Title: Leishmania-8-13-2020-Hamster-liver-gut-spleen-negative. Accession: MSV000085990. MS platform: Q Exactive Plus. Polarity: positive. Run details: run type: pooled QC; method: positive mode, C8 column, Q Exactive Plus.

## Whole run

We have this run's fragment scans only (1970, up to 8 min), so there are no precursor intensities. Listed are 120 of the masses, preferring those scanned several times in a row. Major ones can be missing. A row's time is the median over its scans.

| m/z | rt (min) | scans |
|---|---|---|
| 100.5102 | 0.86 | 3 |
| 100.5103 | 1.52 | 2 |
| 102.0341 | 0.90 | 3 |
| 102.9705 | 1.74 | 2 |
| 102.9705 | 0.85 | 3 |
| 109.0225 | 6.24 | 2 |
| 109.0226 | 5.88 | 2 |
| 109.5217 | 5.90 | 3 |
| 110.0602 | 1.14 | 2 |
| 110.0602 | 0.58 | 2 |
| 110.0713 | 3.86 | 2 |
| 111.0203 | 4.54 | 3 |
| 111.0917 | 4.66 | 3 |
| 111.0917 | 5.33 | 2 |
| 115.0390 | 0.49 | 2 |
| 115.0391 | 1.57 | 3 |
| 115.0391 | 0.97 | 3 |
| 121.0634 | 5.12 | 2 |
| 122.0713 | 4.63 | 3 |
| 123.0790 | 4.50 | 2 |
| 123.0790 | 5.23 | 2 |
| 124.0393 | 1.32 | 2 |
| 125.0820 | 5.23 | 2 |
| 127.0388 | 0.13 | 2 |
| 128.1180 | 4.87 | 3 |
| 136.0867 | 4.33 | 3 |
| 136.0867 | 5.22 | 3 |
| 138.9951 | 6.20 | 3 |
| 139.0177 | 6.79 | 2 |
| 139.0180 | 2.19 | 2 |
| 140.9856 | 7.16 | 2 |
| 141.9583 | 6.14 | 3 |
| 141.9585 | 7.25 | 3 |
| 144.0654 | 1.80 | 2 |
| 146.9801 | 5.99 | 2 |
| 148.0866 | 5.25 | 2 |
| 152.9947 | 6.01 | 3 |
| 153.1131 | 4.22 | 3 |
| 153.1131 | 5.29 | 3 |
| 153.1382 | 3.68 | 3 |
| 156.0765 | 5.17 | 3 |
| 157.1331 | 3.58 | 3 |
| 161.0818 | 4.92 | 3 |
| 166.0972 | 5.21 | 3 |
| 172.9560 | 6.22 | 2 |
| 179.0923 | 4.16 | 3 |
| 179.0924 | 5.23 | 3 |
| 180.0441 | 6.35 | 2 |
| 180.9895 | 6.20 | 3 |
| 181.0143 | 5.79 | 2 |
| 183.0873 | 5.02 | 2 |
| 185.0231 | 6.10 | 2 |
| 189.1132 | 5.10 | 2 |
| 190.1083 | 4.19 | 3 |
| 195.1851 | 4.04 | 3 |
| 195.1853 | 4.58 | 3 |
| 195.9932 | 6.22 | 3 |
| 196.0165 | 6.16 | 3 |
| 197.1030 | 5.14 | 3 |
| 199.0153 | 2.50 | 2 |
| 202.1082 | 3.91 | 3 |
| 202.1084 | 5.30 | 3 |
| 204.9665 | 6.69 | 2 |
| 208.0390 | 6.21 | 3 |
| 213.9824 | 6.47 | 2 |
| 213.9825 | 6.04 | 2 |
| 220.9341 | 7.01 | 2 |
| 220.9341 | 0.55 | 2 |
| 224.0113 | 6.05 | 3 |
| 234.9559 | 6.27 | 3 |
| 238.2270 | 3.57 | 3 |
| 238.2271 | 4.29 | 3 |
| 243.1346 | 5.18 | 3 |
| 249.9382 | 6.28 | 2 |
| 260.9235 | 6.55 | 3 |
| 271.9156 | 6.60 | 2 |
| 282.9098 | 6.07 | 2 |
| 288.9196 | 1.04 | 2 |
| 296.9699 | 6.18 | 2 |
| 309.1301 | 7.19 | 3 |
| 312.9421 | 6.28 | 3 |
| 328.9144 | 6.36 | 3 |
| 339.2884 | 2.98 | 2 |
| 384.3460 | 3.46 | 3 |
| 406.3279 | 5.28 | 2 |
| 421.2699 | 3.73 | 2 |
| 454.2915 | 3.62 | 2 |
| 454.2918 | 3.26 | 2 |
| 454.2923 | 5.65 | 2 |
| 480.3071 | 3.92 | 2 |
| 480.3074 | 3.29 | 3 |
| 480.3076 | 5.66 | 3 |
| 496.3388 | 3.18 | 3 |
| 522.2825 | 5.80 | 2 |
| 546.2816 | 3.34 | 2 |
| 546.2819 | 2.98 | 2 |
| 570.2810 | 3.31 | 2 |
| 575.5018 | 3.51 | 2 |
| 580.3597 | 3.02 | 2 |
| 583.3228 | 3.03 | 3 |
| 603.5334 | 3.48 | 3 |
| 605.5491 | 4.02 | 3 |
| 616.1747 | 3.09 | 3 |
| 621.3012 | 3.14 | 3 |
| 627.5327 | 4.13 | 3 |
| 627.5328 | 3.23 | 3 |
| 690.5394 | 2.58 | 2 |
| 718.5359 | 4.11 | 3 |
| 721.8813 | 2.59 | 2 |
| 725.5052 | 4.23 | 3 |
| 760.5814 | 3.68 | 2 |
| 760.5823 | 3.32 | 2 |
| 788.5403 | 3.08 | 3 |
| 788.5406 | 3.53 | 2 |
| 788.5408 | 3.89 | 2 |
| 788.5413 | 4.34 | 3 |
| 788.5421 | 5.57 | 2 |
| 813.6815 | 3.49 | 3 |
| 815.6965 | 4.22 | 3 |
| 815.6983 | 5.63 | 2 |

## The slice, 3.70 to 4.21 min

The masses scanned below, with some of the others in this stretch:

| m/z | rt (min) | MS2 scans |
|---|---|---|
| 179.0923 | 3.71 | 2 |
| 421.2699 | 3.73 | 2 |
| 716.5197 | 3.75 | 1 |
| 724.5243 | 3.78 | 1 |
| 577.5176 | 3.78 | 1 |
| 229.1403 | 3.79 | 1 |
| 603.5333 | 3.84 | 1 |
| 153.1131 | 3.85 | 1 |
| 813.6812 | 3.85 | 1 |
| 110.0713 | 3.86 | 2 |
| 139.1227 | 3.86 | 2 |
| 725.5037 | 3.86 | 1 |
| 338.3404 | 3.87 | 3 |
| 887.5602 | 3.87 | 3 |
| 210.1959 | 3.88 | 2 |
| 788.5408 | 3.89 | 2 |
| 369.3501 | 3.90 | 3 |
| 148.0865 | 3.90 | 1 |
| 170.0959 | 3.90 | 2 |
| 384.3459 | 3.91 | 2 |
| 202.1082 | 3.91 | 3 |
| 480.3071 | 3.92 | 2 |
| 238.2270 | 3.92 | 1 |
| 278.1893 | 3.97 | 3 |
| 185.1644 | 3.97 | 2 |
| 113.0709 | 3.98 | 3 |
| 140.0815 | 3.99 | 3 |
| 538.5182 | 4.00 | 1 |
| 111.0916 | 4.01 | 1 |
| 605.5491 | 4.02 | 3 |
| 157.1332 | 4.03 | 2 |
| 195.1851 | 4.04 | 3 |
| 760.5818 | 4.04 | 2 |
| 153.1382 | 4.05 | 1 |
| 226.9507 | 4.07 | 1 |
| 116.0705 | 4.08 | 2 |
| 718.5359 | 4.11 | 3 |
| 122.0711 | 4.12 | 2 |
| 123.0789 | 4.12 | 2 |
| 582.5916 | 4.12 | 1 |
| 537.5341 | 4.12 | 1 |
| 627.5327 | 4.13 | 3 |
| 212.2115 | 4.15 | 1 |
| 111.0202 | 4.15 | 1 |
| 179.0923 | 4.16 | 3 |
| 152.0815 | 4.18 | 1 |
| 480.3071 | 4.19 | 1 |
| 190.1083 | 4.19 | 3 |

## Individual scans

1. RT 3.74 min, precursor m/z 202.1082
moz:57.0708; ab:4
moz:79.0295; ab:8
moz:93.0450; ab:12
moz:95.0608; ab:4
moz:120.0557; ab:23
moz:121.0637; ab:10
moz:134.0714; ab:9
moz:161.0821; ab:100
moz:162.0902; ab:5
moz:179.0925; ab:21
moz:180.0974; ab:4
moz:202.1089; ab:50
Ion formula C10H12N5+; adduct and structure open. Confidence 1.00.
Peak assignments: m/z 79.0295 C4H3N2+ | m/z 93.0450 C5H5N2+ | m/z 95.0608 C5H7N2+ | m/z 120.0557 C6H6N3+ | m/z 134.0714 C7H8N3+ | m/z 161.0821 C8H9N4+ | m/z 202.1089 precursor

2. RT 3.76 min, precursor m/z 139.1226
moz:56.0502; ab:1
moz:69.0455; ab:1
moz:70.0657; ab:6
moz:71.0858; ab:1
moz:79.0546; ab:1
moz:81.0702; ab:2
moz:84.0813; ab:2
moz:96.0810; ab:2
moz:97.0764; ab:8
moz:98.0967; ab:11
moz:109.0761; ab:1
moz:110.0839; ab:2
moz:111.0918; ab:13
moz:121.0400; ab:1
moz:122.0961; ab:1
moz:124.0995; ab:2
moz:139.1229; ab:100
Ion formula C8H15N2+; adduct and structure open. Confidence 0.98.
Peak assignments: m/z 56.0502 C3H6N+ | m/z 70.0657 C4H8N+ | m/z 71.0858 C5H11+ | m/z 79.0546 C6H7+ | m/z 81.0702 C6H9+ | m/z 84.0813 C5H10N+ | m/z 96.0810 C6H10N+ | m/z 97.0764 C5H9N2+ | m/z 98.0967 C6H12N+ | m/z 109.0761 C6H9N2+ | m/z 111.0918 C6H11N2+ | m/z 122.0961 C8H12N+ | m/z 139.1229 precursor

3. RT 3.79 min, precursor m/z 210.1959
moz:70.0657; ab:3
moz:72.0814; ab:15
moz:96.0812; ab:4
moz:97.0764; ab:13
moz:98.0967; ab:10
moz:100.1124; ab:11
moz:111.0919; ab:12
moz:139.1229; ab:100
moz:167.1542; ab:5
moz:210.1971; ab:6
Ion formula C12H24N3+; adduct and structure open. Confidence 0.98.
Peak assignments: m/z 72.0814 C4H10N+ | m/z 97.0764 C5H9N2+ | m/z 98.0967 C6H12N+ | m/z 100.1124 C6H14N+ | m/z 111.0919 C6H11N2+ | m/z 139.1229 C8H15N2+ | m/z 167.1542 C10H19N2+ | m/z 210.1971 precursor

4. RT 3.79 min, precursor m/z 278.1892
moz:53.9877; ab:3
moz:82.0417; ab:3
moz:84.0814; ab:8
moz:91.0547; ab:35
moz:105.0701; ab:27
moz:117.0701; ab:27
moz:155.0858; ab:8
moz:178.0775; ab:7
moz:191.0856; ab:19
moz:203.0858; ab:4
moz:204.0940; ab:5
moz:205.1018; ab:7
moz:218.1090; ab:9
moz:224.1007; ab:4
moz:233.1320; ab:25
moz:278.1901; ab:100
Ion formula C20H24N+; adduct and structure open. Confidence 1.00. Class: Dibenzocycloheptenes.
Peak assignments: m/z 84.0814 C5H10N+ | m/z 91.0547 C7H7+ | m/z 105.0701 C8H9+ | m/z 117.0701 C9H9+ | m/z 155.0858 C12H11+ | m/z 178.0775 C14H10+• | m/z 191.0856 C15H11+ | m/z 204.0940 C16H12+• | m/z 205.1018 C16H13+ | m/z 218.1090 C17H14+• | m/z 278.1901 precursor

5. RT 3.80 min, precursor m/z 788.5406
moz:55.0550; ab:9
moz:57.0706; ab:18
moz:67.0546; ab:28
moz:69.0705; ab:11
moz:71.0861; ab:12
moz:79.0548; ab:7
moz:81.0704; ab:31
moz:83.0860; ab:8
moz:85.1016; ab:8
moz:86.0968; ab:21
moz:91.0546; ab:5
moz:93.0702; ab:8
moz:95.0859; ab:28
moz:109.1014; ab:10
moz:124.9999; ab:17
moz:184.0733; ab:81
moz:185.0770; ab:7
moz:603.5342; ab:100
Lipid: PS 36:2 (C42H78NO10P, [M+H]+).
Peak assignments: m/z 55.0550 C4H7+ | m/z 57.0706 C4H9+ | m/z 67.0546 C5H7+ | m/z 69.0705 C5H9+ | m/z 71.0861 C5H11+ | m/z 79.0548 C6H7+ | m/z 81.0704 C6H9+ | m/z 83.0860 C6H11+ | m/z 85.1016 C6H13+ | m/z 91.0546 C7H7+ | m/z 93.0702 C7H9+ | m/z 95.0859 C7H11+ | m/z 109.1014 C8H13+ | m/z 603.5342 C39H71O4+

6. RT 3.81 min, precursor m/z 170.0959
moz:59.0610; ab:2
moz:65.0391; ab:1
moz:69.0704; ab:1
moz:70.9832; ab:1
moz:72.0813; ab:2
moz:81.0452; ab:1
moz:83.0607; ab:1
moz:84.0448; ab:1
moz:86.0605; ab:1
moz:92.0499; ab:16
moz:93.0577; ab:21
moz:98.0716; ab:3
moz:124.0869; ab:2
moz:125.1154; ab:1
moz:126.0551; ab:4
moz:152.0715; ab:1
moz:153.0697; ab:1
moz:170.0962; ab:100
Ion formula C12H12N+; adduct and structure open. Confidence 1.00. Class: Benzene and substituted derivatives.
Peak assignments: m/z 65.0391 C5H5+ | m/z 92.0499 C6H6N+ | m/z 93.0577 C6H7N+• | m/z 153.0697 C12H9+ | m/z 170.0962 precursor

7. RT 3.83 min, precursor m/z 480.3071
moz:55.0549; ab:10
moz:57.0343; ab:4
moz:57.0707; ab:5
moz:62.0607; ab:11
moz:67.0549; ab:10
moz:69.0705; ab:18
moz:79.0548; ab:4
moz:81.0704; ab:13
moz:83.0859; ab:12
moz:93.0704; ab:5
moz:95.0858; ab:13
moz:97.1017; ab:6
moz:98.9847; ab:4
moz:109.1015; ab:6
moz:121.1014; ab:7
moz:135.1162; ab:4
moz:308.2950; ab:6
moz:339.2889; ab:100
LPE 18:1, C23H46NO7P, [M+H]+; lysophosphatidylethanolamine by its class-specific fragments.
Peak assignments: m/z 55.0549 C4H7+ | m/z 57.0343 C3H5O+ | m/z 57.0707 C4H9+ | m/z 62.0607 C2H8NO+ | m/z 67.0549 C5H7+ | m/z 69.0705 C5H9+ | m/z 79.0548 C6H7+ | m/z 81.0704 C6H9+ | m/z 83.0859 C6H11+ | m/z 93.0704 C7H9+ | m/z 95.0858 C7H11+ | m/z 97.1017 C7H13+ | m/z 109.1015 C8H13+ | m/z 121.1014 C9H13+ | m/z 308.2950 C20H38NO+ | m/z 339.2889 C21H39O3+

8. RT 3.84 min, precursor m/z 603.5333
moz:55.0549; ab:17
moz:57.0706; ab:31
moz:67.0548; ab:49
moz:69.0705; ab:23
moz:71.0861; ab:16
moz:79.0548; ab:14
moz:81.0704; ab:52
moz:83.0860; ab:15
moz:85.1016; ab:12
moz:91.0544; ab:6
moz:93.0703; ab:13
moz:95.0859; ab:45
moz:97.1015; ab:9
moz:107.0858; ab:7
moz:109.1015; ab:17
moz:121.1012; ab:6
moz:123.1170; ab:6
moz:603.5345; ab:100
Ion formula C39H71O4+; adduct and structure open. Confidence 0.93. Class: Glycerolipids.
Peak assignments: m/z 55.0549 C4H7+ | m/z 57.0706 C4H9+ | m/z 67.0548 C5H7+ | m/z 69.0705 C5H9+ | m/z 71.0861 C5H11+ | m/z 79.0548 C6H7+ | m/z 81.0704 C6H9+ | m/z 83.0860 C6H11+ | m/z 85.1016 C6H13+ | m/z 91.0544 C7H7+ | m/z 93.0703 C7H9+ | m/z 95.0859 C7H11+ | m/z 97.1015 C7H13+ | m/z 107.0858 C8H11+ | m/z 109.1015 C8H13+ | m/z 121.1012 C9H13+ | m/z 123.1170 C9H15+ | m/z 603.5345 precursor

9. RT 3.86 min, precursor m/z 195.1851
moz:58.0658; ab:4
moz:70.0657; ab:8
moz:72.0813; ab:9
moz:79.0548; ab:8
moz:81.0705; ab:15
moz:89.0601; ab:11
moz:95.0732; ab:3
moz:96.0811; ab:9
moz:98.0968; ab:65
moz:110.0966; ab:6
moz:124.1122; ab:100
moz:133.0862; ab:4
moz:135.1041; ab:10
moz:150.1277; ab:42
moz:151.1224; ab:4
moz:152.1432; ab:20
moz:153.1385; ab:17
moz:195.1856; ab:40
Ion formula C12H23N2+; adduct and structure open. Confidence 0.98.
Peak assignments: m/z 70.0657 C4H8N+ | m/z 72.0813 C4H10N+ | m/z 79.0548 C6H7+ | m/z 81.0705 C6H9+ | m/z 96.0811 C6H10N+ | m/z 98.0968 C6H12N+ | m/z 110.0966 C7H12N+ | m/z 124.1122 C8H14N+ | m/z 135.1041 C9H13N+• | m/z 150.1277 C10H16N+ | m/z 152.1432 C10H18N+ | m/z 153.1385 C9H17N2+ | m/z 195.1856 precursor

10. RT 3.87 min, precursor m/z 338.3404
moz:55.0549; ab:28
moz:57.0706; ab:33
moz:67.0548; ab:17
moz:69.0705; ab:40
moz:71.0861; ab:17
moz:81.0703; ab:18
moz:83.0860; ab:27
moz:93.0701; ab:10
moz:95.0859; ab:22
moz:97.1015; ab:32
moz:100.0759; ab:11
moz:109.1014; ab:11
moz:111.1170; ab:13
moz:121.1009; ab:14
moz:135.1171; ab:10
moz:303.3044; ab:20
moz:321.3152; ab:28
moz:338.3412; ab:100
Ion formula C22H44NO+; adduct and structure open. Confidence 1.00. Class: Fatty Acyls.
Peak assignments: m/z 55.0549 C4H7+ | m/z 57.0706 C4H9+ | m/z 67.0548 C5H7+ | m/z 69.0705 C5H9+ | m/z 71.0861 C5H11+ | m/z 81.0703 C6H9+ | m/z 83.0860 C6H11+ | m/z 93.0701 C7H9+ | m/z 95.0859 C7H11+ | m/z 97.1015 C7H13+ | m/z 100.0759 C5H10NO+ | m/z 109.1014 C8H13+ | m/z 111.1170 C8H15+ | m/z 121.1009 C9H13+ | m/z 135.1171 C10H15+ | m/z 303.3044 C22H39+ | m/z 321.3152 C22H41O+ | m/z 338.3412 precursor

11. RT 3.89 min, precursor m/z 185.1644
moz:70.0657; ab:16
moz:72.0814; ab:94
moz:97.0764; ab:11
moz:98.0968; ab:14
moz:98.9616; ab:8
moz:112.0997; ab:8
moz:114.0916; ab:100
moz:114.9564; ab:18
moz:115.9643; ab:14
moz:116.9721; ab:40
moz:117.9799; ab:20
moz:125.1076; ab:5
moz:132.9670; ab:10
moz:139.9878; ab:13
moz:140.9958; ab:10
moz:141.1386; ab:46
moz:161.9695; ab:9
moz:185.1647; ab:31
Tentative composition C10H21N2O+. Confidence 0.71.
Peak assignments: m/z 70.0657 C4H8N+ | m/z 72.0814 C4H10N+ | m/z 97.0764 C5H9N2+ | m/z 98.0968 C6H12N+ | m/z 114.0916 C6H12NO+ | m/z 125.1076 C7H13N2+ | m/z 141.1386 C8H17N2+ | m/z 185.1647 precursor

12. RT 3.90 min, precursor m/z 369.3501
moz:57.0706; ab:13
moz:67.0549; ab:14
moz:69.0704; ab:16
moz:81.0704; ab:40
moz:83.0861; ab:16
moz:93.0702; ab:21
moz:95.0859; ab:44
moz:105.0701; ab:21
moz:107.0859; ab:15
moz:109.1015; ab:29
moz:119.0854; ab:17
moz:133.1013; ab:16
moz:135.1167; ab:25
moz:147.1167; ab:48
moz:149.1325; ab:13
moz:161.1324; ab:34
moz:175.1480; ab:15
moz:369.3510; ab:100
Ion formula C27H45+; adduct and structure open. Confidence 1.00. Class: Steroids and steroid derivatives.
Peak assignments: m/z 57.0706 C4H9+ | m/z 67.0549 C5H7+ | m/z 69.0704 C5H9+ | m/z 81.0704 C6H9+ | m/z 83.0861 C6H11+ | m/z 93.0702 C7H9+ | m/z 95.0859 C7H11+ | m/z 105.0701 C8H9+ | m/z 107.0859 C8H11+ | m/z 109.1015 C8H13+ | m/z 119.0854 C9H11+ | m/z 133.1013 C10H13+ | m/z 135.1167 C10H15+ | m/z 147.1167 C11H15+ | m/z 149.1325 C11H17+ | m/z 161.1324 C12H17+ | m/z 175.1480 C13H19+ | m/z 369.3510 precursor

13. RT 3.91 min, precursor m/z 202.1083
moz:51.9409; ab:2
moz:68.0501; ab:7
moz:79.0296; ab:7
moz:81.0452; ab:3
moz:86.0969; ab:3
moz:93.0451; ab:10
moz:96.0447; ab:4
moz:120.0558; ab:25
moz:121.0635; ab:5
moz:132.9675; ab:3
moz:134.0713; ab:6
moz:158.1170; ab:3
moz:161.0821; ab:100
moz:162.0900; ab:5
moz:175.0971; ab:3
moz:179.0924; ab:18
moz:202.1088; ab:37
Ion formula C10H12N5+; adduct and structure open. Confidence 1.00.
Peak assignments: m/z 68.0501 C4H6N+ | m/z 79.0296 C4H3N2+ | m/z 93.0451 C5H5N2+ | m/z 120.0558 C6H6N3+ | m/z 134.0713 C7H8N3+ | m/z 161.0821 C8H9N4+ | m/z 202.1088 precursor

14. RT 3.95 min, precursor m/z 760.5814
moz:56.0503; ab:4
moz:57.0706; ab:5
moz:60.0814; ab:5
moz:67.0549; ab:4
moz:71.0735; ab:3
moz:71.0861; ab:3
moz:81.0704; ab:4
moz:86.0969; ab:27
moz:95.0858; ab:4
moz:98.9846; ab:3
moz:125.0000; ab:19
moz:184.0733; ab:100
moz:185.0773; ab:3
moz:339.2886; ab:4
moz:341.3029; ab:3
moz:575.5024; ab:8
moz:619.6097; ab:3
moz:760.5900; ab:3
Fragments are those of a phosphatidylcholine. Mass fits PC 34:1, C42H82NO8P, as [M+H]+.
Peak assignments: m/z 57.0706 C4H9+ | m/z 60.0814 C3H10N+ | m/z 67.0549 C5H7+ | m/z 81.0704 C6H9+ | m/z 86.0969 C5H12N+ | m/z 95.0858 C7H11+ | m/z 125.0000 C2H6O4P+ | m/z 184.0733 C5H15NO4P+ | m/z 760.5900 precursor

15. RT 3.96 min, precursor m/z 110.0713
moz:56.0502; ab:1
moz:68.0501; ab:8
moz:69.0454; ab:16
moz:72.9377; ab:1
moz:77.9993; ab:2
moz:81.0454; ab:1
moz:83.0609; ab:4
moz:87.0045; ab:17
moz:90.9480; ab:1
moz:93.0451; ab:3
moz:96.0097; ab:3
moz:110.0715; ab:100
Ion formula C5H8N3+; adduct and structure open. Confidence 1.00.
Peak assignments: m/z 68.0501 C4H6N+ | m/z 69.0454 C3H5N2+ | m/z 83.0609 C4H7N2+ | m/z 93.0451 C5H5N2+ | m/z 110.0715 precursor

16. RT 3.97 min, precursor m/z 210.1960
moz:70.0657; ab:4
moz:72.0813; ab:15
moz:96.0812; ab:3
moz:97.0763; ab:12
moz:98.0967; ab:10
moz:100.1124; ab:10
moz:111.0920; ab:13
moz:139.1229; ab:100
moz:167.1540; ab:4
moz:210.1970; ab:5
Ion formula C12H24N3+; adduct and structure open. Confidence 0.98.
Peak assignments: m/z 70.0657 C4H8N+ | m/z 72.0813 C4H10N+ | m/z 97.0763 C5H9N2+ | m/z 98.0967 C6H12N+ | m/z 100.1124 C6H14N+ | m/z 111.0920 C6H11N2+ | m/z 139.1229 C8H15N2+ | m/z 210.1970 precursor

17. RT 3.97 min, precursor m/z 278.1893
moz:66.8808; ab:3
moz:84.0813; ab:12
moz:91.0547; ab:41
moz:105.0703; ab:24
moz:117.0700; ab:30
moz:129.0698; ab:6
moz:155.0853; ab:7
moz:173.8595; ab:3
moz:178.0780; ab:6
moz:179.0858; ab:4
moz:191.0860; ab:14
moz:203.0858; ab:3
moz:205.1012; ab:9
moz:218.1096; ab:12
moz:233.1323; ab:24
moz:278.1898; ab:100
Amitriptyline, C20H23N, [M+H]+, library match (level 2). SMILES CN(C)CCC=C1c2ccccc2CCc2ccccc21. Compound class: Benzenoids > Dibenzocycloheptenes.
Peak assignments: m/z 84.0813 C5H10N+ | m/z 91.0547 C7H7+ benzyl/tropylium | m/z 105.0703 C8H9+ | m/z 117.0700 C9H9+ | m/z 129.0698 C10H9+ | m/z 155.0853 C12H11+ | m/z 178.0780 C14H10+• | m/z 179.0858 C14H11+ | m/z 191.0860 C15H11+ | m/z 205.1012 C16H13+ from *C=C1c2ccccc2CCc2ccccc21 | m/z 218.1096 C17H14+• | m/z 233.1323 C18H17+ | m/z 278.1898 precursor

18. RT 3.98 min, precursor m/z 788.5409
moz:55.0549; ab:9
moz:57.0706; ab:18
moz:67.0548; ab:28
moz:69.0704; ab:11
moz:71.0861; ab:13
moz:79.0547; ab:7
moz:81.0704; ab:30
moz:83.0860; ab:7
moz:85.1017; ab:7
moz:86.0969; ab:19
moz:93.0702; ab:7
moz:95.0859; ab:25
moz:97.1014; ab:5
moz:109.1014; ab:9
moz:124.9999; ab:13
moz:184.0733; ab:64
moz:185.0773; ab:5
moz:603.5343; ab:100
Fragments are those of a phosphatidylserine. Mass fits PS 36:2, C42H78NO10P, as [M+H]+.
Peak assignments: m/z 55.0549 C4H7+ | m/z 57.0706 C4H9+ | m/z 67.0548 C5H7+ | m/z 69.0704 C5H9+ | m/z 71.0861 C5H11+ | m/z 79.0547 C6H7+ | m/z 81.0704 C6H9+ | m/z 83.0860 C6H11+ | m/z 85.1017 C6H13+ | m/z 93.0702 C7H9+ | m/z 95.0859 C7H11+ | m/z 97.1014 C7H13+ | m/z 109.1014 C8H13+ | m/z 603.5343 C39H71O4+

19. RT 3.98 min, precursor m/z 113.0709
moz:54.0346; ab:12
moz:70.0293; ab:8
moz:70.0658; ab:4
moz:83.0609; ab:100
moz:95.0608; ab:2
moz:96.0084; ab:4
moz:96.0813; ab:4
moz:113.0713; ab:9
Ion formula C5H9N2O+; adduct and structure open. Confidence 1.00.
Peak assignments: m/z 54.0346 C3H4N+ | m/z 70.0293 C3H4NO+ | m/z 83.0609 C4H7N2+ | m/z 113.0713 precursor

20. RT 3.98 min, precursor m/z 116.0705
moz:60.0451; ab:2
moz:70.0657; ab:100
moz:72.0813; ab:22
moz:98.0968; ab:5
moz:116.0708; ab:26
C5H10NO2+; most likely C5H9NO2 as [M+H]+. No structure assigned. Confidence 0.95. Class: Carboxylic acids and derivatives.
Possible structures for C5H9NO2 [M+H]+ (probability): Proline, O=C(O)C1CCCN1 0.34 | 3-amino-4,4-dimethyloxetan-2-one, CC1(C)OC(=O)C1N 0.06 | Allylglycine, C=CCC(N)C(=O)O 0.03 | none of these 0.57
Peak assignments: m/z 70.0657 C4H8N+ | m/z 72.0813 C4H10N+ | m/z 116.0708 precursor

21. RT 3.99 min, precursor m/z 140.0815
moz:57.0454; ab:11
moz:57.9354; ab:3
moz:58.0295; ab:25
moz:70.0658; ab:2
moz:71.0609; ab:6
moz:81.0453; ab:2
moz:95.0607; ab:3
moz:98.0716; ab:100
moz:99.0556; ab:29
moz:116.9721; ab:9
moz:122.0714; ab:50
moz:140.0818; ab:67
C6H10N3O+; most likely C6H9N3O as [M+H]+. No structure assigned. Confidence 0.84.
Peak assignments: m/z 57.0454 C2H5N2+ | m/z 58.0295 C2H4NO+ | m/z 71.0609 C3H7N2+ | m/z 98.0716 C4H8N3+ | m/z 99.0556 C4H7N2O+ | m/z 122.0714 C6H8N3+ | m/z 140.0818 precursor

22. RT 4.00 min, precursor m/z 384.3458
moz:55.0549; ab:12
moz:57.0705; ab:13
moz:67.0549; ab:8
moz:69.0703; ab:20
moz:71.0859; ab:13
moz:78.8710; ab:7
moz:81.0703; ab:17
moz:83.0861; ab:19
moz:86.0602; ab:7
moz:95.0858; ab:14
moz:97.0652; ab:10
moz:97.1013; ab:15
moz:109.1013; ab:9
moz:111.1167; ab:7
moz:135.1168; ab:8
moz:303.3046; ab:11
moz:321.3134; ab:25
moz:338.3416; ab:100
C23H46NO3+; most likely C23H45NO3 as [M+H]+. No structure assigned. Confidence 0.96. Class: Fatty Acyls.
Peak assignments: m/z 55.0549 C4H7+ | m/z 57.0705 C4H9+ | m/z 67.0549 C5H7+ | m/z 69.0703 C5H9+ | m/z 71.0859 C5H11+ | m/z 81.0703 C6H9+ | m/z 83.0861 C6H11+ | m/z 86.0602 C4H8NO+ | m/z 95.0858 C7H11+ | m/z 97.0652 C6H9O+ | m/z 97.1013 C7H13+ | m/z 109.1013 C8H13+ | m/z 111.1167 C8H15+ | m/z 135.1168 C10H15+ | m/z 303.3046 C22H39+ | m/z 338.3416 C22H44NO+

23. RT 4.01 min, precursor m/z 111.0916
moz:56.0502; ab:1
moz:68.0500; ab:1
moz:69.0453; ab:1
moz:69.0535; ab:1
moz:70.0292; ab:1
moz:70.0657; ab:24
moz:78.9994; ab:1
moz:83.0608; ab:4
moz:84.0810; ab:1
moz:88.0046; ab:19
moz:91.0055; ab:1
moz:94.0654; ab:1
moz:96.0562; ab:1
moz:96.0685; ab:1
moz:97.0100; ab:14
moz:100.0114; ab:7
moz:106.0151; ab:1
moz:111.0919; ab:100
Ion formula C6H11N2+; adduct and structure open.

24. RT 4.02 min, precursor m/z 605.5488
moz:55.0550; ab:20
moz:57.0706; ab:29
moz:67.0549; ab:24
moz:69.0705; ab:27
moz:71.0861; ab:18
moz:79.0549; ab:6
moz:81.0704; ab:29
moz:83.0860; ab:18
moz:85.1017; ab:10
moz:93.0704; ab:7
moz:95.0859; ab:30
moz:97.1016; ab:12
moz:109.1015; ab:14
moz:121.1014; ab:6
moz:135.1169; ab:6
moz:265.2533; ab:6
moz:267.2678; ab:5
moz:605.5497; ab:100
C39H73O4+; most likely C39H74O5 as [M+H-H2O]+. No structure assigned. Confidence 0.95. Class: Glycerolipids.
Peak assignments: m/z 55.0550 C4H7+ | m/z 57.0706 C4H9+ | m/z 67.0549 C5H7+ | m/z 69.0705 C5H9+ | m/z 71.0861 C5H11+ | m/z 79.0549 C6H7+ | m/z 81.0704 C6H9+ | m/z 83.0860 C6H11+ | m/z 85.1017 C6H13+ | m/z 93.0704 C7H9+ | m/z 95.0859 C7H11+ | m/z 97.1016 C7H13+ | m/z 109.1015 C8H13+ | m/z 121.1014 C9H13+ | m/z 135.1169 C10H15+ | m/z 265.2533 C18H33O+ | m/z 267.2678 C18H35O+ | m/z 605.5497 precursor

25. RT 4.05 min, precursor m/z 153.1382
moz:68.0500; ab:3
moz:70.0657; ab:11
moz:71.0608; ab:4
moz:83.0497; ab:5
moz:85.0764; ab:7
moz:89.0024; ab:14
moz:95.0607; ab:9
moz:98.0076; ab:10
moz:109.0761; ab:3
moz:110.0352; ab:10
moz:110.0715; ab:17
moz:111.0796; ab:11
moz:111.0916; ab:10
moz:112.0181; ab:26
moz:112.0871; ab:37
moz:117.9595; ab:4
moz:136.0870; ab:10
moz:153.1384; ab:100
Tentative composition C9H17N2+. Possibly formed in the source.

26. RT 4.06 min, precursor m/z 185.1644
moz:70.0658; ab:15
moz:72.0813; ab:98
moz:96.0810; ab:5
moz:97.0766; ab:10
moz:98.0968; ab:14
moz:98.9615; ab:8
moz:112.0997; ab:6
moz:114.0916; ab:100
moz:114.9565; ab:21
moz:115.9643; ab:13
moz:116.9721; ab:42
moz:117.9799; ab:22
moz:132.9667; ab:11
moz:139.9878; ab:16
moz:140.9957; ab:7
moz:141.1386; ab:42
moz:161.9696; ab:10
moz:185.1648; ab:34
Tentative composition C10H21N2O+. Confidence 0.71.
Peak assignments: m/z 70.0658 C4H8N+ | m/z 72.0813 C4H10N+ | m/z 96.0810 C6H10N+ | m/z 97.0766 C5H9N2+ | m/z 98.0968 C6H12N+ | m/z 114.0916 C6H12NO+ | m/z 141.1386 C8H17N2+ | m/z 185.1648 precursor

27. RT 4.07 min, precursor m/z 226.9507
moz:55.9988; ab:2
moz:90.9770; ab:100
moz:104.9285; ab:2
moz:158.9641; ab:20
Reads as salt cluster ion. Confidence 0.65.

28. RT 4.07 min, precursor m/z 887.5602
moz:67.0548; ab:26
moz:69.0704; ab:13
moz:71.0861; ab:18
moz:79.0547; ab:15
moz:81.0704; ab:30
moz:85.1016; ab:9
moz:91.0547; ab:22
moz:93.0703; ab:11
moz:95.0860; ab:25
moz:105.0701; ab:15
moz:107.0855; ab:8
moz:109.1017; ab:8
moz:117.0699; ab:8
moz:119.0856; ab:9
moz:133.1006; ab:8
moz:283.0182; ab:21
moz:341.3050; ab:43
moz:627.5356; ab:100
A weak lead: PI 38:4, C47H83O13P, [M+H]+. Confidence 0.56.
Peak assignments: m/z 67.0548 C5H7+ | m/z 69.0704 C5H9+ | m/z 71.0861 C5H11+ | m/z 79.0547 C6H7+ | m/z 81.0704 C6H9+ | m/z 85.1016 C6H13+ | m/z 91.0547 C7H7+ | m/z 93.0703 C7H9+ | m/z 95.0860 C7H11+ | m/z 105.0701 C8H9+ | m/z 107.0855 C8H11+ | m/z 109.1017 C8H13+ | m/z 117.0699 C9H9+ | m/z 119.0856 C9H11+ | m/z 133.1006 C10H13+ | m/z 341.3050 C21H41O3+ | m/z 627.5356 C41H71O4+

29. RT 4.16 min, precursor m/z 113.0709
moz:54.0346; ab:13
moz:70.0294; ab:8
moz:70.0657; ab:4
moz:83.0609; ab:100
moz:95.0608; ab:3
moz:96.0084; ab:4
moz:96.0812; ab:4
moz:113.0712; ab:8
C5H9N2O+; most likely C5H8N2O as [M+H]+. No structure assigned. Confidence 0.85.
Peak assignments: m/z 54.0346 C3H4N+ | m/z 70.0294 C3H4NO+ | m/z 83.0609 C4H7N2+ | m/z 113.0712 precursor

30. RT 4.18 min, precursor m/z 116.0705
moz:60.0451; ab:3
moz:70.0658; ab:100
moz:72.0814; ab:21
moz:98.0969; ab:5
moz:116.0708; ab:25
Likely Proline, O=C(O)C1CCCN1 (C5H9NO2, [M+H]+). Confidence 0.80. Class: Carboxylic acids and derivatives.
Possible structures for C5H9NO2 [M+H]+ (probability): Proline, O=C(O)C1CCCN1 0.80 | none of these 0.20
Peak assignments: m/z 70.0658 C4H8N+ pyrrolinium (proline/pyrrolidine immonium) | m/z 72.0814 C4H10N+ | m/z 116.0708 precursor

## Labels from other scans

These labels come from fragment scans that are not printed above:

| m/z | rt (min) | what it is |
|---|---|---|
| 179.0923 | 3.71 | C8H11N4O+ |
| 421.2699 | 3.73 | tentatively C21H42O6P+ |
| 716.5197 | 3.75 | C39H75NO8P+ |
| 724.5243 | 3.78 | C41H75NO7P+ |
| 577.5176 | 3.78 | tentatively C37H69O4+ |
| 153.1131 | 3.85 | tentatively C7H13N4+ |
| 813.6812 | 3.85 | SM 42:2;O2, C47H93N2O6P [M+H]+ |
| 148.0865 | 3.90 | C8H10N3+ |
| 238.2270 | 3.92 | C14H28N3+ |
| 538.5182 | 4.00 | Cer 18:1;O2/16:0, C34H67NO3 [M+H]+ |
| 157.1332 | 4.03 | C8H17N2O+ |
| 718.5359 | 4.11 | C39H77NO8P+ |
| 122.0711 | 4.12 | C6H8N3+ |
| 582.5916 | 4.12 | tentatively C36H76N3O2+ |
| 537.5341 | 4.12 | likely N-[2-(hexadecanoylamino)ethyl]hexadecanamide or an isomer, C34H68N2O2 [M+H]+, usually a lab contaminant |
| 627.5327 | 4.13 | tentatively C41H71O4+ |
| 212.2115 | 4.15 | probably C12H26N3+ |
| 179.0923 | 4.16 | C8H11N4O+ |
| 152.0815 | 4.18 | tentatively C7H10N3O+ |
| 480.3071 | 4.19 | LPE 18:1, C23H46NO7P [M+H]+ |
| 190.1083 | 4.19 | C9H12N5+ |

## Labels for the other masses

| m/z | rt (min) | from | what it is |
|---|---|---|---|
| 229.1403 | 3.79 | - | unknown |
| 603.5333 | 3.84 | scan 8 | C39H71O4+ |
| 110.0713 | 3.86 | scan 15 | C5H8N3+ |
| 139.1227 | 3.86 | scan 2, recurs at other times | C8H15N2+ (perhaps background, or a peak's tail) |
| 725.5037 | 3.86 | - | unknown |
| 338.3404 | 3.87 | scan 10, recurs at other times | C22H44NO+ (perhaps background, or a peak's tail) |
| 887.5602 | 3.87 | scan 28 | tentatively PI 38:4, C47H83O13P [M+H]+ |
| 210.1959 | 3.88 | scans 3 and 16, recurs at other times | C12H24N3+ (perhaps background, or a peak's tail) |
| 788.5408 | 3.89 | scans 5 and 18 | PS 36:2, C42H78NO10P [M+H]+ |
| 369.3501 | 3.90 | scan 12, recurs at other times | C27H45+ (perhaps background, or a peak's tail) |
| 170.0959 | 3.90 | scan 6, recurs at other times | C12H12N+ (perhaps background, or a peak's tail) |
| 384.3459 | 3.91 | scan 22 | probably C23H45NO3 [M+H]+ |
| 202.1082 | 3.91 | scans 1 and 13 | C10H12N5+ |
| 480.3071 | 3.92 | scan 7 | LPE 18:1, C23H46NO7P [M+H]+ |
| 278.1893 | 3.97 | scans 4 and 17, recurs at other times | putatively Amitriptyline, C20H23N [M+H]+ (perhaps background, or a peak's tail) |
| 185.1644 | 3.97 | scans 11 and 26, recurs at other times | tentatively C10H21N2O+ (perhaps background, or a peak's tail) |
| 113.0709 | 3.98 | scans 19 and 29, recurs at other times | probably C5H8N2O [M+H]+ (perhaps background, or a peak's tail) |
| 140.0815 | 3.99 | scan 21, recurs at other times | probably C6H9N3O [M+H]+ (perhaps background, or a peak's tail) |
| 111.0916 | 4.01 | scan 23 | probably C6H11N2+ |
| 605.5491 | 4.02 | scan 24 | probably C39H74O5 [M+H-H2O]+ |
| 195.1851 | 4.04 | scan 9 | C12H23N2+ |
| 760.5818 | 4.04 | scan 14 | PC 34:1, C42H82NO8P [M+H]+ |
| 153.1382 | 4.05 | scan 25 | tentatively C9H17N2+ |
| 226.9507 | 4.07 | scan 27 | probably a salt cluster ion |
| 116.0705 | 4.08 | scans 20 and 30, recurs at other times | likely Proline, C5H9NO2 [M+H]+ (perhaps background, or a peak's tail) |
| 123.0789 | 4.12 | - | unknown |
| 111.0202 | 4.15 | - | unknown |